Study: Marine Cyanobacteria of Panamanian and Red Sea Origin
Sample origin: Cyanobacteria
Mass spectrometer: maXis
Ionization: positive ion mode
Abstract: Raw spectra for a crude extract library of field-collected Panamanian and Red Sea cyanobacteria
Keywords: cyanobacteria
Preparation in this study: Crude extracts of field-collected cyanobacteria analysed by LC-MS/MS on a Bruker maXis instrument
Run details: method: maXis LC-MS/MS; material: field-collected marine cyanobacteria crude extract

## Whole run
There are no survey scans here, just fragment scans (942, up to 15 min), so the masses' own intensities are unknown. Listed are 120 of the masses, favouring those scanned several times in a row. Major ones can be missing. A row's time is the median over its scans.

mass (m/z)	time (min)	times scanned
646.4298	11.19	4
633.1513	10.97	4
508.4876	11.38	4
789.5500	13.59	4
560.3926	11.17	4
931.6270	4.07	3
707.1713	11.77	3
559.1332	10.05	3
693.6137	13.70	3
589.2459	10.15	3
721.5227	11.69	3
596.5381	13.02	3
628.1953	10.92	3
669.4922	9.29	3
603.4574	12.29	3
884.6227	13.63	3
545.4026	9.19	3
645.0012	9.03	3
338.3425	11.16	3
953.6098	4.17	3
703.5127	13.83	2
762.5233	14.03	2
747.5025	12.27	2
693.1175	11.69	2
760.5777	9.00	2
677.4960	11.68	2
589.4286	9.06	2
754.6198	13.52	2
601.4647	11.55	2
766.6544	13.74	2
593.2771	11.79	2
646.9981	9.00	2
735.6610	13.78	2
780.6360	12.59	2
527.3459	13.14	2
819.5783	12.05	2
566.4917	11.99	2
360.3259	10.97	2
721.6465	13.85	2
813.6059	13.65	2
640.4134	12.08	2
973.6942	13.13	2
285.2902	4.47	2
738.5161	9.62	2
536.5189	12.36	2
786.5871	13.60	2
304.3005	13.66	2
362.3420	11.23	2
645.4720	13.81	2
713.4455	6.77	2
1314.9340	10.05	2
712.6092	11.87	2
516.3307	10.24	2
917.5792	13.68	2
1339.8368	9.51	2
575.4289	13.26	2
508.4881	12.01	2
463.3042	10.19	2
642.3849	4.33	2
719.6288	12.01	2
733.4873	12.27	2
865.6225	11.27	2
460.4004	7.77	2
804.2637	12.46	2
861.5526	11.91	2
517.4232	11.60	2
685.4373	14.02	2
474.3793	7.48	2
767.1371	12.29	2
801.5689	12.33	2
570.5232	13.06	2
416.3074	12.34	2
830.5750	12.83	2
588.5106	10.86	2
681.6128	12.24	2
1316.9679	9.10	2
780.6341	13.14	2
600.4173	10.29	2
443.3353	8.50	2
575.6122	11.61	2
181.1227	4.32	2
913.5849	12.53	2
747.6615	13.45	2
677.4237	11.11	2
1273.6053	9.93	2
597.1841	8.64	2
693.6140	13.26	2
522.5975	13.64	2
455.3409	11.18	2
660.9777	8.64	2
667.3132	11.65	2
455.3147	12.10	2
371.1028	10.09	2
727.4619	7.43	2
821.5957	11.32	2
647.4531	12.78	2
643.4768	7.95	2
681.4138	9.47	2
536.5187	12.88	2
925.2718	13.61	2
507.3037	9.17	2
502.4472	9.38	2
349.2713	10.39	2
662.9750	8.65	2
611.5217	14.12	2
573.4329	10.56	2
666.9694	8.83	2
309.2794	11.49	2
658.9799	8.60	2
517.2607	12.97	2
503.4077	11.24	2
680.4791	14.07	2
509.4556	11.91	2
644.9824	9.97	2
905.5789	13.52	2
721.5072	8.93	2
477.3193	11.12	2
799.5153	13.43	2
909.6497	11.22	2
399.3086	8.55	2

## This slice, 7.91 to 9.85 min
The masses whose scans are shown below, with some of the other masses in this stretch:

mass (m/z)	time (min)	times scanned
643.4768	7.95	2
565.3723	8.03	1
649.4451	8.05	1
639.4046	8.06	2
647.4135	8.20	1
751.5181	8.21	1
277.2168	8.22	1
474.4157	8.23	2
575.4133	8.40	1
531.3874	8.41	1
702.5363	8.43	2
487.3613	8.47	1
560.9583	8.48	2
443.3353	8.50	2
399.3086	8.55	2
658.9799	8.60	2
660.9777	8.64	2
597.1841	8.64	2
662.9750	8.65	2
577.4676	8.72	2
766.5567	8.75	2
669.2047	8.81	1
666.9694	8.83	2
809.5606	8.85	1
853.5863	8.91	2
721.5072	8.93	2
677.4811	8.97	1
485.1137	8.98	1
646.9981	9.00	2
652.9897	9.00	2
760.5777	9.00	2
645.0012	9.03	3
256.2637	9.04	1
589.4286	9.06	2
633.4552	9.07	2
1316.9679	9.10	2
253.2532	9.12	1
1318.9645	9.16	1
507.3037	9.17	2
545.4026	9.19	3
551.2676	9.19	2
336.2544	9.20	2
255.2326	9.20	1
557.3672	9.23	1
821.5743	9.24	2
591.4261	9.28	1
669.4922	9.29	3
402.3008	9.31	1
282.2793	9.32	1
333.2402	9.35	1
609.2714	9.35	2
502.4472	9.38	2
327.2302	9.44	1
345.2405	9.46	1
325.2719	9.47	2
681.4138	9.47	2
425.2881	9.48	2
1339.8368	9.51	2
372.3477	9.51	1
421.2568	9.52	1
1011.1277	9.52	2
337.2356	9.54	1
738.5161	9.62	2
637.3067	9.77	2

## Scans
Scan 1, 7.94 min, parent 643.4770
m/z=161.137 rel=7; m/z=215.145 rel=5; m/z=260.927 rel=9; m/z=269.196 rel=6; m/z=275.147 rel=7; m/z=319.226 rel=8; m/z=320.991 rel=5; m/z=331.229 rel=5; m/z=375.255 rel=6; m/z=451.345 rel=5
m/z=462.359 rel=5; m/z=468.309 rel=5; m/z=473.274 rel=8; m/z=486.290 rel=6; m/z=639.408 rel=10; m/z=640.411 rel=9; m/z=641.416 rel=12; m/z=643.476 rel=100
Best ion formula, uncertain: C34H68NaO9+. Another ion of the same compound would help confirm this.

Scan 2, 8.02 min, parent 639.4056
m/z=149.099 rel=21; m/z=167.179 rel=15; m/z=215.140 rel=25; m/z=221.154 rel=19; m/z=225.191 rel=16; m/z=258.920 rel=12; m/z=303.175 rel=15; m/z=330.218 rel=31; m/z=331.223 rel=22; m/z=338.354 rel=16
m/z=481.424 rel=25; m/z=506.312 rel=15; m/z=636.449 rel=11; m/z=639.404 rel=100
Tentatively Nonoxynol-9, CCCCCCCCCc1ccc(OCCOCCOCCOCCOCCOCCOCCOCCOCCO)cc1 or a related isomer (C33H60O10, [M+Na]+). Another ion of the same compound would help confirm this. Confidence 0.65.
Assigned peaks:
167.179: C12H23+
215.140: C13H20NaO+
639.404: precursor

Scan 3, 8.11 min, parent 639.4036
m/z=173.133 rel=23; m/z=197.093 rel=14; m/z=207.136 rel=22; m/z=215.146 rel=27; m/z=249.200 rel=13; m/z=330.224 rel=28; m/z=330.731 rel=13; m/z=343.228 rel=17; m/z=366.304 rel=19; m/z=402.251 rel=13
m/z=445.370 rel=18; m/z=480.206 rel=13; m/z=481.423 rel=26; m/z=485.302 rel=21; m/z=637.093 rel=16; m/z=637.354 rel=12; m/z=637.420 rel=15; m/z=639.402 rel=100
Best ion formula, uncertain: C33H60NaO10+. Another ion of the same compound would help confirm this.

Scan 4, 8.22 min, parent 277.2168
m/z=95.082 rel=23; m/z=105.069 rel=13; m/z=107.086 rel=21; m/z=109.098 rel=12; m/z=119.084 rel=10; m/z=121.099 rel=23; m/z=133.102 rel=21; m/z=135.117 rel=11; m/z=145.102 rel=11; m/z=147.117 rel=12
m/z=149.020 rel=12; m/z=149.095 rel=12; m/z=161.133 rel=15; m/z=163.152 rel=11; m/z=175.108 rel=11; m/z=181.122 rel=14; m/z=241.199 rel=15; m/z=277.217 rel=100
Composition C18H29O2+; not identified further. Confidence 0.97.
Assigned peaks:
105.069: C8H9+
107.086: C8H11+
119.084: C9H11+
133.102: C10H13+
135.117: C10H15+
145.102: C11H13+
147.117: C11H15+
149.095: C10H13O+
161.133: C12H17+
181.122: C11H17O2+ (C7H12 lost)
277.217: precursor

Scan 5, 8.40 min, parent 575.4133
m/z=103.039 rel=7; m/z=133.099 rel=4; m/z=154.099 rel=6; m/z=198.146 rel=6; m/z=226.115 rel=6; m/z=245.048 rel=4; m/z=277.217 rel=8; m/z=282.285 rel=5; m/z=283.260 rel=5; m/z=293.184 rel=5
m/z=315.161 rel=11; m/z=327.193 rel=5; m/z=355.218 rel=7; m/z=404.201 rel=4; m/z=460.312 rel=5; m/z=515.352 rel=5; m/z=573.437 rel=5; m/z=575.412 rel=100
Best ion formula, uncertain: C36H56NaO4+. Another ion of the same compound would help confirm this.

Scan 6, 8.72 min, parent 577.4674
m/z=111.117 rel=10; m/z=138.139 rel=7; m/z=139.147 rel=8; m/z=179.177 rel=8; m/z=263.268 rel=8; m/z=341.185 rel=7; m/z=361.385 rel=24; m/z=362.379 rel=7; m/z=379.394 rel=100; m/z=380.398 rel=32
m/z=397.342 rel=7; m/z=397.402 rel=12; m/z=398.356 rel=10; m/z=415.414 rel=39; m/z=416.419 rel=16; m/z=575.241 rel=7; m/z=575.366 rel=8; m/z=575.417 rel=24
[M+H]+ of C32H64O8; probably CC(O)CCCCCCCCCCCCCCCCCCCCCC(O)CCOC1OC(CO)C(O)C(O)C1O or a near isomer. Confidence 0.79.
Assigned peaks:
111.117: C8H15+
139.147: C10H19+
379.394: C26H51O+
397.402: C26H53O2+
415.414: C26H55O3+

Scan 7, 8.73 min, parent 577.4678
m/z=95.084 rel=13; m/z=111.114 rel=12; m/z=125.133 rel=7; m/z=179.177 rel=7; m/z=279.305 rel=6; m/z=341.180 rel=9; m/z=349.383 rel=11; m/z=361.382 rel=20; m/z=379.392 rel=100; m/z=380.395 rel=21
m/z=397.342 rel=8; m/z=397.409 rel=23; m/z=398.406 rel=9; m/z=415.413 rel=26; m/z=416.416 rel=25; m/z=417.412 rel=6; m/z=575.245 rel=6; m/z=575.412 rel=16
Tentatively CC(O)CCCCCCCCCCCCCCCCCCCCCC(O)CCOC1OC(CO)C(O)C(O)C1O or a related isomer (C32H64O8, [M+H]+). Confidence 0.63.
Assigned peaks:
125.133: C9H17+
279.305: C20H39+
349.383: C25H49+
379.392: C26H51O+
415.413: C26H55O3+
417.412: C29H53O+
Candidates for C32H64O8 [M+H]+, with the chance of each:
CC(O)CCCCCCCCCCCCCCCCCCCCCC(O)CCOC1OC(CO)C(O)C(O)C1O: 47%
none of these: 53%

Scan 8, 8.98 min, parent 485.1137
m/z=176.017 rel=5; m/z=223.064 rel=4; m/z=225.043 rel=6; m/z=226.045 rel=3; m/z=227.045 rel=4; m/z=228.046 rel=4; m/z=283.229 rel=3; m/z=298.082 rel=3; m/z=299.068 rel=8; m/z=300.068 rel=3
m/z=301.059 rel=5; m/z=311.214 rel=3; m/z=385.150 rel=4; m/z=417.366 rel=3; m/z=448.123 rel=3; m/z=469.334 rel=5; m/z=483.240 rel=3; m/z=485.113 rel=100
Likely siloxane background ion. Confidence 0.90.

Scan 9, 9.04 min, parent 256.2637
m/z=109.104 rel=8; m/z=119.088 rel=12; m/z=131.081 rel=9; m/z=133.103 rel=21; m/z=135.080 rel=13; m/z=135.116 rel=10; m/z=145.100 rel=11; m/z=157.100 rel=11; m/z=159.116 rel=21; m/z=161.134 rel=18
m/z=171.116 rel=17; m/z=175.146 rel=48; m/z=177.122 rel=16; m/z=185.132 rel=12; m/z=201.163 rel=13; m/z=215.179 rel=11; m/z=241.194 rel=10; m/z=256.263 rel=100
Best ion formula, uncertain: C16H34NO+. This scan alone may not settle the call. Some main peaks are unassigned, so the spectrum may be mixed.

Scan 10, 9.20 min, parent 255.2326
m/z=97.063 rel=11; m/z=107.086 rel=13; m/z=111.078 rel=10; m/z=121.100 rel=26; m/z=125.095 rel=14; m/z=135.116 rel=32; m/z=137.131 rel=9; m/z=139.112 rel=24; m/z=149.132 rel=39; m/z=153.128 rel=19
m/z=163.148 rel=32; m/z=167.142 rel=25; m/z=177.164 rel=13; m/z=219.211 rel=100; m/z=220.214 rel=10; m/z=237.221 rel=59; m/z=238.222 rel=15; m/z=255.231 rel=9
Composition C16H31O2+; not identified further. Confidence 1.00.
Assigned peaks:
97.063: C6H9O+
107.086: C8H11+
121.100: C9H13+
125.095: C8H13O+
135.116: C10H15+
137.131: C10H17+
139.112: C9H15O+
153.128: C10H17O+
167.142: C11H19O+ (C5H12O lost)
177.164: C13H21+
219.211: C16H27+ (2 H2O lost)
237.221: C16H29O+ (H2O lost)
255.231: precursor

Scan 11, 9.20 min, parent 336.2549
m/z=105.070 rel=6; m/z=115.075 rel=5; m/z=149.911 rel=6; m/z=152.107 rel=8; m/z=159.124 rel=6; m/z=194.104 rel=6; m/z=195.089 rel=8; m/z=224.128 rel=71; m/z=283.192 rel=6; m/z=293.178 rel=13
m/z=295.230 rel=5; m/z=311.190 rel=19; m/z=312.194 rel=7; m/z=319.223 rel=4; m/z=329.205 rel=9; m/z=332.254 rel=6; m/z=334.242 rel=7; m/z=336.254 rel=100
Best ion formula, uncertain: C20H34NO3+. Confidence 0.56.
Assigned peaks:
105.070: C8H9+
115.075: C6H11O2+
152.107: C9H14NO+
224.128: C12H18NO3+
295.230: C18H31O3+ (C2H3N lost)
319.223: C20H31O3+ (NH3 lost)
336.254: precursor

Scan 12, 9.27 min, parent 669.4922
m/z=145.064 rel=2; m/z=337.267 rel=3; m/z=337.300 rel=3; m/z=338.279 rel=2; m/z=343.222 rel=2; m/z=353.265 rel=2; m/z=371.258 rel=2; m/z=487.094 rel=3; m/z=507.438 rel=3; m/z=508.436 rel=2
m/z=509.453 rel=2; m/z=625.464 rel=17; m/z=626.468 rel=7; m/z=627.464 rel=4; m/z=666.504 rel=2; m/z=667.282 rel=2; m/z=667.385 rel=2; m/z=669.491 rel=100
Ion C36H70NaO9+, likely [M+Na]+ of C36H70O9; structure open. Another ion of the same compound would help confirm this. Confidence 0.73.
Assigned peaks:
507.438: C30H60NaO4+
669.491: precursor

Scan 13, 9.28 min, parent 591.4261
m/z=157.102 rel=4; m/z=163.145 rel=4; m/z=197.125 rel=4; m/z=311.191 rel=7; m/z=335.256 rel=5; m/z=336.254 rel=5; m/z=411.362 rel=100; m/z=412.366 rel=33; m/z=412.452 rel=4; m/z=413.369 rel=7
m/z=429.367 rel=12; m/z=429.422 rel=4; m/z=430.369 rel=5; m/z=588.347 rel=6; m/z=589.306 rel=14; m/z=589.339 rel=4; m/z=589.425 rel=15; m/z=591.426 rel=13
Ion C35H59O7+, likely [M+H]+ of C35H58O7; structure open. Confidence 0.88.
Assigned peaks:
157.102: C12H13+
335.256: C21H35O3+
411.362: C29H47O+
591.426: precursor
Candidates for C35H58O7 [M+H]+, with the chance of each:
CCC(CCC(C)C1CCC2C3C(=O)C=C4CC(OC5OC(CO)C(O)C(O)C5O)CCC4(C)C3CCC12C)C(C)C: 47%
none of these: 53%

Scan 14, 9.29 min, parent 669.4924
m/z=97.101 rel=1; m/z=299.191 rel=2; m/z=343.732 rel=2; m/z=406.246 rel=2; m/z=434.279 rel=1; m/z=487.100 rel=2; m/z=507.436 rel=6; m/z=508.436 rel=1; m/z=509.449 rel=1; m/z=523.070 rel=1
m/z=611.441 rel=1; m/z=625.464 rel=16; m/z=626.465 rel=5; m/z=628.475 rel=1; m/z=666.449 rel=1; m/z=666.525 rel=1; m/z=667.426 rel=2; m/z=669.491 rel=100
Ion C36H70NaO9+, likely [M+Na]+ of C36H70O9; structure open. Another ion of the same compound would help confirm this. Confidence 0.85.
Assigned peaks:
97.101: C7H13+
507.436: C30H60NaO4+
509.449: C30H62NaO4+
669.491: precursor

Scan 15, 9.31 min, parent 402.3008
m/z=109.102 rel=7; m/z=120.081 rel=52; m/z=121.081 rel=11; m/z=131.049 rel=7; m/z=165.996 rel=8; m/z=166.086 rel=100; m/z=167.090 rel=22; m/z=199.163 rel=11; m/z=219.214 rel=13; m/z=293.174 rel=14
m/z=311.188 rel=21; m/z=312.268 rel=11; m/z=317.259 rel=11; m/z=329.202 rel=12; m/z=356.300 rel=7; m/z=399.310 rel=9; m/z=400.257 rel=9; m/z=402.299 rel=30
Likely the lipid FA 16:1 amide of phenylalanine (C25H39NO3, [M+H]+). Confidence 0.77.
Assigned peaks:
109.102: C8H13+
120.081: C8H10N+
131.049: C9H7O+
166.086: C9H12NO2+
312.268: C22H34N+ (C3H6O3 lost)
402.299: precursor

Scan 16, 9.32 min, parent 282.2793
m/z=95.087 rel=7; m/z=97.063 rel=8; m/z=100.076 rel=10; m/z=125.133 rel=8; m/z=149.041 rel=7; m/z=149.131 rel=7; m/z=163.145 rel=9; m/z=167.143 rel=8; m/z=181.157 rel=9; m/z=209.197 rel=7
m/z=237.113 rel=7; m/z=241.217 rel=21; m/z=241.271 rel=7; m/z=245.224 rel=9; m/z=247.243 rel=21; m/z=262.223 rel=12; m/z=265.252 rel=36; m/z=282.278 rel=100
Best ion formula, uncertain: C18H36NO+.

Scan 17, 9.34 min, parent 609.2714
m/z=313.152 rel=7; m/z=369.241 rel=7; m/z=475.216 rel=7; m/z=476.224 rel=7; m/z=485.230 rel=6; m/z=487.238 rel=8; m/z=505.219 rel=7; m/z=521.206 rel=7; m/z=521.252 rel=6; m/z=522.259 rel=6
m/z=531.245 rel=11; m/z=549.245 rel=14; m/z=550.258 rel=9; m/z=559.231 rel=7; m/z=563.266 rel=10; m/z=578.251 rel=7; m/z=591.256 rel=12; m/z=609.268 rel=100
Best ion formula, uncertain: C35H37N4O6+. Confidence 0.60.
Assigned peaks:
505.219: C31H29N4O3+
521.206: C32H29N2O5+ (C3H8N2O lost)
521.252: C32H33N4O3+ (C3H4O3 lost)
549.245: C33H33N4O4+ (C2H4O2 lost)
559.231: C34H31N4O4+
563.266: C34H35N4O4+ (CH2O2 lost)
591.256: C35H35N4O5+ (H2O lost)
609.268: precursor

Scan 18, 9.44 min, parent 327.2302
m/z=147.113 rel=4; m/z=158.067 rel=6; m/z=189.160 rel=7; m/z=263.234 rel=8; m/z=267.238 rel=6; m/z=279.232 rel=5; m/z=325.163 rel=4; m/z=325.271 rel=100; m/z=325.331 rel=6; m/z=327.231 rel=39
Composition C20H32NaO2+; not identified further. Another ion of the same compound would help confirm this. Some main peaks are unassigned, so the spectrum may be mixed.

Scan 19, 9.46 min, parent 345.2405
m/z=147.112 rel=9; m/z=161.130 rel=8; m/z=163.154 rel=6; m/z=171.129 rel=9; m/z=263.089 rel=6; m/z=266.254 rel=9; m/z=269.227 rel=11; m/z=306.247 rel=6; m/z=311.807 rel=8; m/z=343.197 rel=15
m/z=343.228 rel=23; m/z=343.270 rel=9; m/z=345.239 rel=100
Best ion formula, uncertain: C20H34NaO3+. Another ion of the same compound would help confirm this.

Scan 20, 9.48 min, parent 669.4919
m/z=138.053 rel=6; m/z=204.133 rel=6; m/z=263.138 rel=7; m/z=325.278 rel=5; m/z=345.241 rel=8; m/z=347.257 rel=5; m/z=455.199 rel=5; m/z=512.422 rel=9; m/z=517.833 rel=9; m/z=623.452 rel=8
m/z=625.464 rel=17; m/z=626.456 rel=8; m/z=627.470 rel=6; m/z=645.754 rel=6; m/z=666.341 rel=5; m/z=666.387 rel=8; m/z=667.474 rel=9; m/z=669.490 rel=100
Best ion formula, uncertain: C36H70NaO9+. Another ion of the same compound would help confirm this.

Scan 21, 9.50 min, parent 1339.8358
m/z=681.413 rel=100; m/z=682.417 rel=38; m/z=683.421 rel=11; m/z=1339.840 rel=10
Composition C84H116NaO12+; not identified further. Some main peaks are unassigned, so the spectrum may be mixed.

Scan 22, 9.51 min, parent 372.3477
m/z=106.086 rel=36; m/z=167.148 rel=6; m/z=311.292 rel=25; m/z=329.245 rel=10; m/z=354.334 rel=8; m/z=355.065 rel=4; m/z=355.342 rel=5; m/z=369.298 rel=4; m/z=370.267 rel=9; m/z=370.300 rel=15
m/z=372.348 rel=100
Tentatively N,N-bis(2-hydroxyethyl)octadecanamide, CCCCCCCCCCCCCCCCCC(=O)N(CCO)CCO or a related isomer (C22H45NO3, [M+H]+). Confidence 0.68. Class: Fatty Acyls.
Assigned peaks:
106.086: C4H12NO2+
311.292: C20H39O2+ (C2H7NO lost)
354.334: C22H44NO2+ (H2O lost)
372.348: precursor

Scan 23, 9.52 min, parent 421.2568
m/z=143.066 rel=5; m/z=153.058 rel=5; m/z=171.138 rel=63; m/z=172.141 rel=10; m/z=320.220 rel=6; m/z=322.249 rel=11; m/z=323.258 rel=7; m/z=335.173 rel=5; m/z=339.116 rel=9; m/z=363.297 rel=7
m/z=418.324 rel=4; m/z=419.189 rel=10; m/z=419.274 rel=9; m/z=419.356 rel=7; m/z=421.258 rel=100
[M+H]+ of C25H34F2O3, probably CC(C=CC=C(C)c1cc(C(C)(C)C)cc(C(C)(C)C)c1OCC(F)F)=CC(=O)O. This scan alone may not settle the call. Confidence 0.79.
Assigned peaks:
143.066: C8H9F2+
171.138: C10H19O2+
421.258: precursor
Candidates for C25H34F2O3 [M+H]+, with the chance of each:
CC(C=CC=C(C)c1cc(C(C)(C)C)cc(C(C)(C)C)c1OCC(F)F)=CC(=O)O: 79%
none of these: 21%

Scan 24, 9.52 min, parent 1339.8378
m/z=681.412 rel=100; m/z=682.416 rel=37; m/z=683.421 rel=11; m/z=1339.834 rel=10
Composition C84H116NaO12+; not identified further. Some main peaks are unassigned, so the spectrum may be mixed.

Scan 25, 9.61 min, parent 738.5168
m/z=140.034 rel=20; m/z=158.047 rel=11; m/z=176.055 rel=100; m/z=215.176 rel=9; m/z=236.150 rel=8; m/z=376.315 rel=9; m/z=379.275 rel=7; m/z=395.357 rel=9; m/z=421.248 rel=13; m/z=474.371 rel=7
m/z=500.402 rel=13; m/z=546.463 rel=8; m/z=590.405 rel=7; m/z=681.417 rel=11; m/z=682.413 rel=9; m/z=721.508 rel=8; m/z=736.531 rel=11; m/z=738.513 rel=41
Best ion formula, uncertain: C41H72NO10+. This scan alone may not settle the call. Confidence 0.84.
Assigned peaks:
140.034: C6H6NO3+
176.055: C6H10NO5+
236.150: C10H22NO5+
546.463: C38H60NO+
590.405: C34H56NO7+
738.513: precursor

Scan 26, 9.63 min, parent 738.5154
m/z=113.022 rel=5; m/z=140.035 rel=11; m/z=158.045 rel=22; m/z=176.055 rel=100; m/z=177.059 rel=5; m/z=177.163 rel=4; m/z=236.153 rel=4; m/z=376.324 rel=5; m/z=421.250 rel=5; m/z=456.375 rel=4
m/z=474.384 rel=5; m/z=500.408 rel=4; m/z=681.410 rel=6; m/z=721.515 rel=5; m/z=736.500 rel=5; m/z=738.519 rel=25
Best ion formula, uncertain: C41H72NO10+. Confidence 0.86.
Assigned peaks:
113.022: C5H5O3+
140.035: C6H6NO3+
158.045: C6H8NO4+
176.055: C6H10NO5+
177.163: C13H21+
376.324: C24H42NO2+
474.384: C26H52NO6+
500.408: C32H54NO3+
738.519: precursor

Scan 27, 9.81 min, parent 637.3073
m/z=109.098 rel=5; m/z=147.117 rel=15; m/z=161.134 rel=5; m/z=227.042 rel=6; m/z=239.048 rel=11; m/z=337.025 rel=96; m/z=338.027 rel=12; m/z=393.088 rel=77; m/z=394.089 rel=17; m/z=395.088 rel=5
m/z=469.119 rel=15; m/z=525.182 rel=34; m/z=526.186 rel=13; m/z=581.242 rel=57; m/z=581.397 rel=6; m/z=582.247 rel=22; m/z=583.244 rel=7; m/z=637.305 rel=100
Best ion formula, uncertain: C33H51O8P2+. Confidence 0.58.
Assigned peaks:
147.117: C11H15+
161.134: C12H17+
393.088: C15H23O8P2+
469.119: C21H27O8P2+
525.182: C25H35O8P2+
581.242: C29H43O8P2+ (C4H8 lost)
637.305: precursor
Candidates for C33H50O8P2 [M+H]+, with the chance of each:
CC(C)(C)c1ccc(OP2(=O)OCC3(CO2)COP(=O)(Oc2ccc(C(C)(C)C)cc2C(C)(C)C)OC3)c(C(C)(C)C)c1: 47%
none of these: 53%

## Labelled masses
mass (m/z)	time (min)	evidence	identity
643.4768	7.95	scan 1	tentatively C34H68NaO9+
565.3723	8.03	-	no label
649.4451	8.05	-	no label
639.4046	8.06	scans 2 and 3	tentatively Nonoxynol-9 or an isomer, C33H60O10 [M+Na]+, usually a lab contaminant
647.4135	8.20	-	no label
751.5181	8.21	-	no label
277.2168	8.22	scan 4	C18H29O2+
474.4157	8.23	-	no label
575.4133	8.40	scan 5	tentatively C36H56NaO4+, in a PEG-type series, so probably a contaminant
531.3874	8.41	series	likely an ethoxylated polymer, in a series 44.026 Da apart in neutral mass
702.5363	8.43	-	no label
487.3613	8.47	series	likely an ethoxylated polymer, in a series 44.026 Da apart in neutral mass
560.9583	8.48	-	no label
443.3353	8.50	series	likely an ethoxylated polymer, in a series 44.026 Da apart in neutral mass
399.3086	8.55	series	likely an ethoxylated polymer, in a series 44.026 Da apart in neutral mass
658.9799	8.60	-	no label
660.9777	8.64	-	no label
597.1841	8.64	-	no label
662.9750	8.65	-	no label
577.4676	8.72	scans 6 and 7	likely CC(O)CCCCCCCCCCCCCCCCCCCCCC(O)CCOC1OC(CO)C(O)C(O)C1O or an isomer, C32H64O8 [M+H]+
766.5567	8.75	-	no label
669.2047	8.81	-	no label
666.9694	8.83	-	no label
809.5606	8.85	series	likely an ethoxylated polymer, in a series 44.026 Da apart in neutral mass
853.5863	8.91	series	likely an ethoxylated polymer, in a series 44.026 Da apart in neutral mass
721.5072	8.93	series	likely an ethoxylated polymer, in a series 44.026 Da apart in neutral mass
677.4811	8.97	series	likely an ethoxylated polymer, in a series 44.026 Da apart in neutral mass
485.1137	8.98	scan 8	probably a siloxane background ion
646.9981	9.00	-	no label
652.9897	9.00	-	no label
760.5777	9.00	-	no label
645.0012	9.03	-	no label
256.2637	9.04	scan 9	tentatively C16H34NO+ (the spectrum may be mixed)
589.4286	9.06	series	likely an ethoxylated polymer, in a series 44.026 Da apart in neutral mass
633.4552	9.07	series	likely an ethoxylated polymer, in a series 44.026 Da apart in neutral mass
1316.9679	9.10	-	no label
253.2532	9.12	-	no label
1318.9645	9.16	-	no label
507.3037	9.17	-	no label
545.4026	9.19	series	likely an ethoxylated polymer, in a series 44.026 Da apart in neutral mass
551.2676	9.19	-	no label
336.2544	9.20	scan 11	tentatively C20H34NO3+
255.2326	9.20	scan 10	C16H31O2+
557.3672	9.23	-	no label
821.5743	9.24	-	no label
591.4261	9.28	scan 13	probably C35H58O7 [M+H]+
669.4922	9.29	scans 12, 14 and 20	probably C36H70O9 [M+Na]+
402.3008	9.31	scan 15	likely FA 16:1 amide of phenylalanine, C25H39NO3 [M+H]+
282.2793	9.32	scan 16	tentatively C18H36NO+
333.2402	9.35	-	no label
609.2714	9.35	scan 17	tentatively C35H37N4O6+
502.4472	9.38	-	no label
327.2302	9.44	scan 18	probably C20H32NaO2+ (the spectrum may be mixed)
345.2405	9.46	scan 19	tentatively C20H34NaO3+
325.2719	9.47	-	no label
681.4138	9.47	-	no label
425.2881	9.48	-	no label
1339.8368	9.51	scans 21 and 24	probably C84H116NaO12+ (the spectrum may be mixed)
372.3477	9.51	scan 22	tentatively N,N-bis(2-hydroxyethyl)octadecanamide or an isomer, C22H45NO3 [M+H]+, usually a lab contaminant
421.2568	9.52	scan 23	likely CC(C=CC=C(C)c1cc(C(C)(C)C)cc(C(C)(C)C)c1OCC(F)F)=CC(=O)O, C25H34F2O3 [M+H]+
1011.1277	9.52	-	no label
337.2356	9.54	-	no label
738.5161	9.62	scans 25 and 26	tentatively C41H72NO10+
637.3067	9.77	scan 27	tentatively C33H51O8P2+